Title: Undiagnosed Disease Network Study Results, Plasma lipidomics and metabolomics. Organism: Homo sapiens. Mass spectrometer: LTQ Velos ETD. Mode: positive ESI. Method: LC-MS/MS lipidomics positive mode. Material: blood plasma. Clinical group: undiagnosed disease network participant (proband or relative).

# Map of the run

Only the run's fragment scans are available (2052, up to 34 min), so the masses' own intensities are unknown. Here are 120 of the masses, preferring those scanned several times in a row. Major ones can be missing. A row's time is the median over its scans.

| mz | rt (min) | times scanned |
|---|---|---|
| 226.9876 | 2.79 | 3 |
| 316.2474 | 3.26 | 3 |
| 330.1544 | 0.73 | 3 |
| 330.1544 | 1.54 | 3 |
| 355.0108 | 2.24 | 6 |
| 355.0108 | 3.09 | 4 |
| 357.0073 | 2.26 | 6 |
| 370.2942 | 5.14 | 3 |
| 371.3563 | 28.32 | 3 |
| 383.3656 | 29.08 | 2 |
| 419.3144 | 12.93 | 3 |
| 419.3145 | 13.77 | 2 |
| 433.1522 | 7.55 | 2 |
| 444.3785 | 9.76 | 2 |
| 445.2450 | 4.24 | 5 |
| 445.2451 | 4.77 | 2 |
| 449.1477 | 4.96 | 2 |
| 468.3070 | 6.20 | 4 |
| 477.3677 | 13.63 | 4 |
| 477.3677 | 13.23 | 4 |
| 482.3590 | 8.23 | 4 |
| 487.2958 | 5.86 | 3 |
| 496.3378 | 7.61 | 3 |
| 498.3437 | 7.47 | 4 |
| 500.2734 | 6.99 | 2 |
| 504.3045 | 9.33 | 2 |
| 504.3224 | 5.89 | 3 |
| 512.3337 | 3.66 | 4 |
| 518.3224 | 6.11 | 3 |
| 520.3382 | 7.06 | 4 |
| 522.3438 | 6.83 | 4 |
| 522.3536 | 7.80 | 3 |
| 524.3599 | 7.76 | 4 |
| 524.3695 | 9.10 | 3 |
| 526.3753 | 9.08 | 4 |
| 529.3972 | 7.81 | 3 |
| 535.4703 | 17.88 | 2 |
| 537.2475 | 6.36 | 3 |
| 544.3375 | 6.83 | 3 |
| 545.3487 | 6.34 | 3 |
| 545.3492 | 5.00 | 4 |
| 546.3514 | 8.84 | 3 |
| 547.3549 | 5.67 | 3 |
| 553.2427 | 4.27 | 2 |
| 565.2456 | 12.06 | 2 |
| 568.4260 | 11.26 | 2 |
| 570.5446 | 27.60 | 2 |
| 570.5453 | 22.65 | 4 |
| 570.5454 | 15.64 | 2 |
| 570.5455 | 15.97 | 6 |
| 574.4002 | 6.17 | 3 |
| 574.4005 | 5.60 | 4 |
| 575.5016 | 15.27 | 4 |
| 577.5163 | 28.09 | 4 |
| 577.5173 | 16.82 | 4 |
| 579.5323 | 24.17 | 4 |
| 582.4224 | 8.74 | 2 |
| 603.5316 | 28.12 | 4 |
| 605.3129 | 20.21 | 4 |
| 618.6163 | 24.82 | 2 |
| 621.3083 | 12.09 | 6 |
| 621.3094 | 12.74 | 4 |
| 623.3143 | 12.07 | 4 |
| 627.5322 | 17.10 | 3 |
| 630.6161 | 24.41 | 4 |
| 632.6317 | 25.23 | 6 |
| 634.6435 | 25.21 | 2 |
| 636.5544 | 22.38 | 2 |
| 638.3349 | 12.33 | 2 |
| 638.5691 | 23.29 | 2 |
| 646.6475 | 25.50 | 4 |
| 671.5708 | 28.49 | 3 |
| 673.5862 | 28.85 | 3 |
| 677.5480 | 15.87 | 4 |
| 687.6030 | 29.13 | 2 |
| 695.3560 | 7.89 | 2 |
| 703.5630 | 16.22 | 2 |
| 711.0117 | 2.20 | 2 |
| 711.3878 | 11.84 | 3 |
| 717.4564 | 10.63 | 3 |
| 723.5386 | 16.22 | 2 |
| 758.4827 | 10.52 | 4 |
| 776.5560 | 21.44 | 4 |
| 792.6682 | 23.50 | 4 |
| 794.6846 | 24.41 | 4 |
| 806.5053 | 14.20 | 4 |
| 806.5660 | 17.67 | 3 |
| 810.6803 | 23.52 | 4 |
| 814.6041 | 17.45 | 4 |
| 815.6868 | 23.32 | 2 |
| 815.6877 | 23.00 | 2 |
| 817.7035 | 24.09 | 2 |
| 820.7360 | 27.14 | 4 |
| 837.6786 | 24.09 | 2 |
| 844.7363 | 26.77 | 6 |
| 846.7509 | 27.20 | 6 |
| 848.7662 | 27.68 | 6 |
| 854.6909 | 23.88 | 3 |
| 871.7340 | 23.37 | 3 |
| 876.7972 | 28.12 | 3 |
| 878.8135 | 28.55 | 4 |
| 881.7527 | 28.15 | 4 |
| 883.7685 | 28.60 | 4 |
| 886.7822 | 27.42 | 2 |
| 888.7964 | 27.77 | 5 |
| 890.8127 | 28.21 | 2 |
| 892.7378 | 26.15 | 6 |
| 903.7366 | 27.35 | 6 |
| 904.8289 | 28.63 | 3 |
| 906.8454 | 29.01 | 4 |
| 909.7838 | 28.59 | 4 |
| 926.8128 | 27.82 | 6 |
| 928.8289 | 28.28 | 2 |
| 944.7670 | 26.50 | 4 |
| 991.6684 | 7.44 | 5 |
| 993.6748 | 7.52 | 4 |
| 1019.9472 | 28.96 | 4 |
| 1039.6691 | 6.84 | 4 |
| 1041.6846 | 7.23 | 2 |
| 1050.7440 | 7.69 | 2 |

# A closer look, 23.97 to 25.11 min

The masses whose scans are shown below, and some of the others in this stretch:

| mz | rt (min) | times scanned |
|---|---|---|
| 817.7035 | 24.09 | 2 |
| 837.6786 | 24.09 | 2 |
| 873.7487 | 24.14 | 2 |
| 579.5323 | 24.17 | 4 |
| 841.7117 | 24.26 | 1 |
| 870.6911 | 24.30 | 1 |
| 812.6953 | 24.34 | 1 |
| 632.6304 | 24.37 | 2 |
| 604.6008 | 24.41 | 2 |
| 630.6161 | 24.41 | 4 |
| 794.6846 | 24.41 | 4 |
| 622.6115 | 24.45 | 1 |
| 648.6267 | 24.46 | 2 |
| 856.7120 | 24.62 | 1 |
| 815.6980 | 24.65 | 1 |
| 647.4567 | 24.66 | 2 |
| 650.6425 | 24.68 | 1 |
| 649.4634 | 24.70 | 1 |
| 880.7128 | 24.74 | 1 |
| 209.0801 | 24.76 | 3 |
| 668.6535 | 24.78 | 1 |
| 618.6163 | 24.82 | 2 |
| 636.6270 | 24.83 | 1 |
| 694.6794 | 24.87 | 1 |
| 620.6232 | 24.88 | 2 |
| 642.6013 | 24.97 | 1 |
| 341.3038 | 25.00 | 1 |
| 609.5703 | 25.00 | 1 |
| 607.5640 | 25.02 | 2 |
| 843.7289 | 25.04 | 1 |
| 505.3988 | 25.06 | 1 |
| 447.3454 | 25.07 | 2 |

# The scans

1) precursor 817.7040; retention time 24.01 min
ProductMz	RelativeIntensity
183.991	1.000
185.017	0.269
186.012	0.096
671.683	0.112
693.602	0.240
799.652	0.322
A weak lead: SM 42:1;O2, C47H95N2O6P, [M+H]+. The selected precursor is its M+2 isotope peak. Estimated probability 0.55.

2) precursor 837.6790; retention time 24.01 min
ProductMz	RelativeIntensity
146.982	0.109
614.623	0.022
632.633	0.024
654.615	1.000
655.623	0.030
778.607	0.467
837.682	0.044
Likely the lipid SM 42:1;O2 (C47H95N2O6P, [M+Na]+). Estimated probability 0.83.
Peaks: m/z 837.682 precursor; m/z 778.607 C44H86NNaO6P+ (loss of C3H9N); m/z 146.982 C2H5NaO4P+

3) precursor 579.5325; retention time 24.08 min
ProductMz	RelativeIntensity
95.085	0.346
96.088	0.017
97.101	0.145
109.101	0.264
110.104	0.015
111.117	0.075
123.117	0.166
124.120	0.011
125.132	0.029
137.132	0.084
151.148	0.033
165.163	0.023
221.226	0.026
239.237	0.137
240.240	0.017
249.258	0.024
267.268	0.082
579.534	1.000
Ion formula probably C37H71O4+.
Peaks: m/z 579.534 precursor; m/z 267.268 C18H35O+; m/z 249.258 C18H33+; m/z 239.237 C16H31O+; m/z 221.226 C16H29+; m/z 165.163 C12H21+; m/z 151.148 C11H19+; m/z 137.132 C10H17+; m/z 125.132 C9H17+; m/z 123.117 C9H15+; m/z 111.117 C8H15+; m/z 109.101 C8H13+; m/z 97.101 C7H13+; m/z 95.085 C7H11+

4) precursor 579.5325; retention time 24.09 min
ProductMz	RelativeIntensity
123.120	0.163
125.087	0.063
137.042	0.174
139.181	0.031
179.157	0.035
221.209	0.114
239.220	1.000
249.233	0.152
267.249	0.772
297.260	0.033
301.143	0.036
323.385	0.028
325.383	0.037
The ion is C37H71O4+. A better scan would help confirm this.

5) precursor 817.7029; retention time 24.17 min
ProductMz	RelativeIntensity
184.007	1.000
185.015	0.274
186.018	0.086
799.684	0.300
Ion formula probably C47H96N2O6P+. The selected precursor is its M+2 isotope peak.

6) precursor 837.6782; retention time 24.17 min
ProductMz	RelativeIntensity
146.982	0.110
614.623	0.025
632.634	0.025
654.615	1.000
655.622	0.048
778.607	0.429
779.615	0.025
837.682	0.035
Likely the lipid SM 42:1;O2 (C47H95N2O6P, [M+Na]+). Estimated probability 0.83.
Peaks: m/z 837.682 precursor; m/z 778.607 C44H86NNaO6P+ (loss of C3H9N); m/z 146.982 C2H5NaO4P+

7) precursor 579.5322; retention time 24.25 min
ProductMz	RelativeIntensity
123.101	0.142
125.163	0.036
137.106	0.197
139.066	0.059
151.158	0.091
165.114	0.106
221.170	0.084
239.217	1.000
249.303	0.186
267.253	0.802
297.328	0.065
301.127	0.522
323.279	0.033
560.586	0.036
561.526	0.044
The ion is C37H71O4+. A better scan would help confirm this.

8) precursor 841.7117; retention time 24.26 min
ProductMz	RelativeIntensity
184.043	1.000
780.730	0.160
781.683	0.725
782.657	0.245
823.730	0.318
Likely the lipid SM 44:2;O2 (C49H97N2O6P, [M+H]+). A better scan would help confirm this. Estimated probability 0.74.
Peaks: m/z 781.683 C48H94O5P+ (loss of CH4N2O)

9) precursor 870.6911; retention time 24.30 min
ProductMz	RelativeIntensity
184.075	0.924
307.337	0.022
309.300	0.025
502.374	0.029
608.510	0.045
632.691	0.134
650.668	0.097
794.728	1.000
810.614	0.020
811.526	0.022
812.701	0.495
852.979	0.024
Ion formula probably C50H97NO8P+. Estimated probability 0.84.
Peaks: m/z 184.075 C12H10NO+

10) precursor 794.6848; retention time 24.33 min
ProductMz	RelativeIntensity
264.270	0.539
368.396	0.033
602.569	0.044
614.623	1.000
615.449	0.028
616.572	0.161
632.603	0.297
Ion C48H92NO7+, likely [M+H-H2O]+ of C48H93NO8; structure open. Estimated probability 0.92. Class: Sphingolipids. A better scan would help confirm this.
Peaks: m/z 614.623 C42H80NO+; m/z 602.569 C36H76NO5+

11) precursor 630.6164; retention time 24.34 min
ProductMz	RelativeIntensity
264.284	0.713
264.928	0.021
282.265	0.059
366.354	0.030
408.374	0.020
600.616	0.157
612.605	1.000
A weak lead: Cer 42:2;O2, C42H81NO3, [M+H-H2O]+. A better scan would help confirm this. Estimated probability 0.67.
Peaks: m/z 612.605 C42H78NO+ (loss of H2O)

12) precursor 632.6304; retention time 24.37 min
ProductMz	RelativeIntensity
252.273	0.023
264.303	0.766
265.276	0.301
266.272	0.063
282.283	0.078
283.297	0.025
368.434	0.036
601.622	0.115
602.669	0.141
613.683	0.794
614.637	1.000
The ion is C42H82NO2+. A better scan would help confirm this. Some main peaks are unassigned, so the spectrum may be mixed.

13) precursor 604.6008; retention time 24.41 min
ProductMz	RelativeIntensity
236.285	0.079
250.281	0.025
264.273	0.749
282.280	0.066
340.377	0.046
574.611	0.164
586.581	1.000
Ion formula probably C40H78NO2+. Some main peaks are unassigned, so the spectrum may be mixed.

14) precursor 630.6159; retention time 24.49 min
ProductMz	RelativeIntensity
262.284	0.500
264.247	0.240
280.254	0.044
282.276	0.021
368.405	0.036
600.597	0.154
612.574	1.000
The ion is C42H80NO2+. A better scan would help confirm this. Some main peaks are unassigned, so the spectrum may be mixed.

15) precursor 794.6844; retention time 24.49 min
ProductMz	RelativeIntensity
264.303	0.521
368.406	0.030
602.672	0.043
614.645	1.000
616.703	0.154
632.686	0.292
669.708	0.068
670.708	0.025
The ion is C48H92NO7+. A better scan would help confirm this.

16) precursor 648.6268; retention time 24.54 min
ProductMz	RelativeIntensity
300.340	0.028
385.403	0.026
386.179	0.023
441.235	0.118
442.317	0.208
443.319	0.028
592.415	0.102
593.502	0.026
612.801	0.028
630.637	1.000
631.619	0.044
Appears at about the same time as scan 11, and together they fit one molecule, C42H81NO3, as [M+H-H2O]+ there and [M+H]+ here. The ion is then C42H82NO3+.

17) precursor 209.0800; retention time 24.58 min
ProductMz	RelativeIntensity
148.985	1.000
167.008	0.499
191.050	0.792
Ion formula probably C11H13O4+. Some main peaks are unassigned, so the spectrum may be mixed.

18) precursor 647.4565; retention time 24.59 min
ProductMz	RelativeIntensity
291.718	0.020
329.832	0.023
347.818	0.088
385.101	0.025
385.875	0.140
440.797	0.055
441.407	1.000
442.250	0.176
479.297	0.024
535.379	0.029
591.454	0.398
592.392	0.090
The ion is C42H64O3P+. A better scan would help confirm this.

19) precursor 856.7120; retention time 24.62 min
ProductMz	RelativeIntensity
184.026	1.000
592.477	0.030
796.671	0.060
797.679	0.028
Ion formula probably C50H99NO7P+. A better scan would help confirm this. Some main peaks are unassigned, so the spectrum may be mixed.

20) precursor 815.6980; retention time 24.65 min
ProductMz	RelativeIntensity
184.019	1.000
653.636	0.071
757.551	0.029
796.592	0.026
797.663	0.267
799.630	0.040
Ion formula probably C47H96N2O6P+. A better scan would help confirm this.

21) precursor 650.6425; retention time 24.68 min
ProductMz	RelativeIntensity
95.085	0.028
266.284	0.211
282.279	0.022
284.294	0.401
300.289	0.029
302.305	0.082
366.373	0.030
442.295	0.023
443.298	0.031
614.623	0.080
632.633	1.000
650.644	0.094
A weak lead: Cer 42:1;O2, C42H83NO3, [M+H]+. Estimated probability 0.67.
Peaks: m/z 650.644 precursor; m/z 632.633 C42H82NO2+ (loss of H2O); m/z 614.623 C42H80NO+ (loss of 2 H2O); m/z 302.305 C18H40NO2+; m/z 284.294 C18H38NO+; m/z 266.284 C18H36N+

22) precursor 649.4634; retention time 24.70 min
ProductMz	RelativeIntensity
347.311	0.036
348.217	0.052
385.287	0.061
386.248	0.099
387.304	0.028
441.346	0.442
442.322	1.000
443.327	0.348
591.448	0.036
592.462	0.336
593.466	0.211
Ion formula probably C42H64O3P+. The selected precursor is its M+2 isotope peak.

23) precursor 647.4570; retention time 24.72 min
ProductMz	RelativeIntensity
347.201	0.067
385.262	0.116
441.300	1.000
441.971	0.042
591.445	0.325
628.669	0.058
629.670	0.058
The ion is C42H64O3P+. A better scan would help confirm this.

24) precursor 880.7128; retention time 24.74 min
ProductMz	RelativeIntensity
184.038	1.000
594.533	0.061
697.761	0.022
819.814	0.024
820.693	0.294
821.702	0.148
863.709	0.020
Ion formula probably C52H99NO7P+. A better scan would help confirm this.

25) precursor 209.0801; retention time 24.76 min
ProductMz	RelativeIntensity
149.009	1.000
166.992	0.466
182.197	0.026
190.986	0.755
Ion formula probably C11H13O4+. A better scan would help confirm this. Some main peaks are unassigned, so the spectrum may be mixed.

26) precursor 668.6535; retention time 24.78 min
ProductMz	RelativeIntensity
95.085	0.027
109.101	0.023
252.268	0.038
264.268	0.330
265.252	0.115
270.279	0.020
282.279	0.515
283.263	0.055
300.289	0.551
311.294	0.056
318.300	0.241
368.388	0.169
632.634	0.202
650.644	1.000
Likely the lipid Cer 42:0;O3 (C42H85NO4, [M+H]+). Estimated probability 0.72.
Peaks: m/z 650.644 C42H84NO3+ (loss of H2O); m/z 632.634 C42H82NO2+ (loss of 2 H2O); m/z 368.388 C24H50NO+; m/z 318.300 C18H40NO3+; m/z 311.294 C20H39O2+; m/z 300.289 C18H38NO2+; m/z 283.263 C18H35O2+; m/z 282.279 C18H36NO+; m/z 265.252 C18H33O+; m/z 264.268 C18H34N+

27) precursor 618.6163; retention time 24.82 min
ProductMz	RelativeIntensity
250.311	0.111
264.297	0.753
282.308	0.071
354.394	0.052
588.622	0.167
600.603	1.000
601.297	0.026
Ion formula probably C41H80NO2+. A better scan would help confirm this.

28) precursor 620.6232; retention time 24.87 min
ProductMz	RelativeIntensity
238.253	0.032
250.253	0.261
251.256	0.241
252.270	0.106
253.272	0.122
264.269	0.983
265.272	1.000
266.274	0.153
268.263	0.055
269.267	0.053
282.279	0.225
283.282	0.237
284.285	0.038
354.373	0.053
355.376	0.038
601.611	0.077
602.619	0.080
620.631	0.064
The ion is C41H80NO2+. The selected precursor is its M+2 isotope peak.

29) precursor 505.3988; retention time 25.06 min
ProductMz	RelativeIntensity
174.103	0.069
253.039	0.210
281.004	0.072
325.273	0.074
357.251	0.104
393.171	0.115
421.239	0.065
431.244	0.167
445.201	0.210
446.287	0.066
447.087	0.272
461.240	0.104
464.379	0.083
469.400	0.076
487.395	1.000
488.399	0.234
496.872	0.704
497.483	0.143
Ion formula probably C30H53N2O4+.

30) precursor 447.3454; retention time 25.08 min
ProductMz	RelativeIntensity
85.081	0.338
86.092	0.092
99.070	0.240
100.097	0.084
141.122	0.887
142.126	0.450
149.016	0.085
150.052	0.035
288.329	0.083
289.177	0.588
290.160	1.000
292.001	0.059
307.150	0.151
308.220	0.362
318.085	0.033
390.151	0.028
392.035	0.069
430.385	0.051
Ion formula probably C28H47O4+. A better scan would help confirm this. Some main peaks are unassigned, so the spectrum may be mixed.

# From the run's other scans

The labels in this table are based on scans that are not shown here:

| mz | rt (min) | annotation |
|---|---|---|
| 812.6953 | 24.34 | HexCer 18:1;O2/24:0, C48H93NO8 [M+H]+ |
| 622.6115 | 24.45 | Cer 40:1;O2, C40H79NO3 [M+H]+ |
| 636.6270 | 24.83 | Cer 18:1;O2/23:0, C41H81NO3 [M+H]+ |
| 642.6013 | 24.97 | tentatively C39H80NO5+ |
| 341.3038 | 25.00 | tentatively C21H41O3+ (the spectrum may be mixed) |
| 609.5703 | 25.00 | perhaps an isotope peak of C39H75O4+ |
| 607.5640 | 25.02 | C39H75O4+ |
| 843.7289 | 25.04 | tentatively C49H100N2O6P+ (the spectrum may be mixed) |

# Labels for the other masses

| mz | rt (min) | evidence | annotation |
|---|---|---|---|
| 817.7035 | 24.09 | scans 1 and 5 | perhaps an isotope peak of C47H96N2O6P+ |
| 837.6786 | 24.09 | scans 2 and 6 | likely SM 42:1;O2, C47H95N2O6P [M+Na]+ |
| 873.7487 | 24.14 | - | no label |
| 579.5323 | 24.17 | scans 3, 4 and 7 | tentatively C37H71O4+ |
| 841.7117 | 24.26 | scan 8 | likely SM 44:2;O2, C49H97N2O6P [M+H]+ |
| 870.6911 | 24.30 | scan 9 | tentatively C50H97NO8P+ |
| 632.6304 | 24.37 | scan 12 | probably C42H82NO2+ (the spectrum may be mixed) |
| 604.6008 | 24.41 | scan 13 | tentatively C40H78NO2+ (the spectrum may be mixed) |
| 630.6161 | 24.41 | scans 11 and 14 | tentatively Cer 42:2;O2, C42H81NO3 [M+H-H2O]+ |
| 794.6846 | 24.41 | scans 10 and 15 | probably C48H93NO8 [M+H-H2O]+ |
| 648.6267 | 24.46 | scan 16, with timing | probably [M+H]+ of the molecule that gives 630.6161 (tentatively Cer 42:2;O2) |
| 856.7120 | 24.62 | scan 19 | tentatively C50H99NO7P+ (the spectrum may be mixed) |
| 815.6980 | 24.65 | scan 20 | tentatively C47H96N2O6P+ |
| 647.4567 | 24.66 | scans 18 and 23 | probably C42H64O3P+ |
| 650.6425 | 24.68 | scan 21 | tentatively Cer 42:1;O2, C42H83NO3 [M+H]+ |
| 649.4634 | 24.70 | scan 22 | perhaps an isotope peak of C42H64O3P+ |
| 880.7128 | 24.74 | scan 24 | tentatively C52H99NO7P+ |
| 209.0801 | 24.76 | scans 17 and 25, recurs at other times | tentatively C11H13O4+ (the spectrum may be mixed) (perhaps background, or a peak's tail) |
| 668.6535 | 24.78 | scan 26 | likely Cer 42:0;O3, C42H85NO4 [M+H]+ |
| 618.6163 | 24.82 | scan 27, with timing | probably [M+H-H2O]+ of the molecule that gives 636.6270 (Cer 18:1;O2/23:0) |
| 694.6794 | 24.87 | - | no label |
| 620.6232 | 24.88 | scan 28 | perhaps an isotope peak of C41H80NO2+ |
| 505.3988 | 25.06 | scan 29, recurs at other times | tentatively C30H53N2O4+ (perhaps background, or a peak's tail) |
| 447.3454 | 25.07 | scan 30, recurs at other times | tentatively C28H47O4+ (the spectrum may be mixed) (perhaps background, or a peak's tail) |

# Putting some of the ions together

- At 24.41 min, 2 masses probably come from one molecule, tentatively Cer 42:2;O2 (C42H81NO3): 630.6161 [M+H-H2O]+ and 648.6267 [M+H]+.
- At 24.83 min, 2 masses probably come from one molecule, Cer 18:1;O2/23:0 (C41H81NO3): 636.6270 [M+H]+ and 618.6163 [M+H-H2O]+.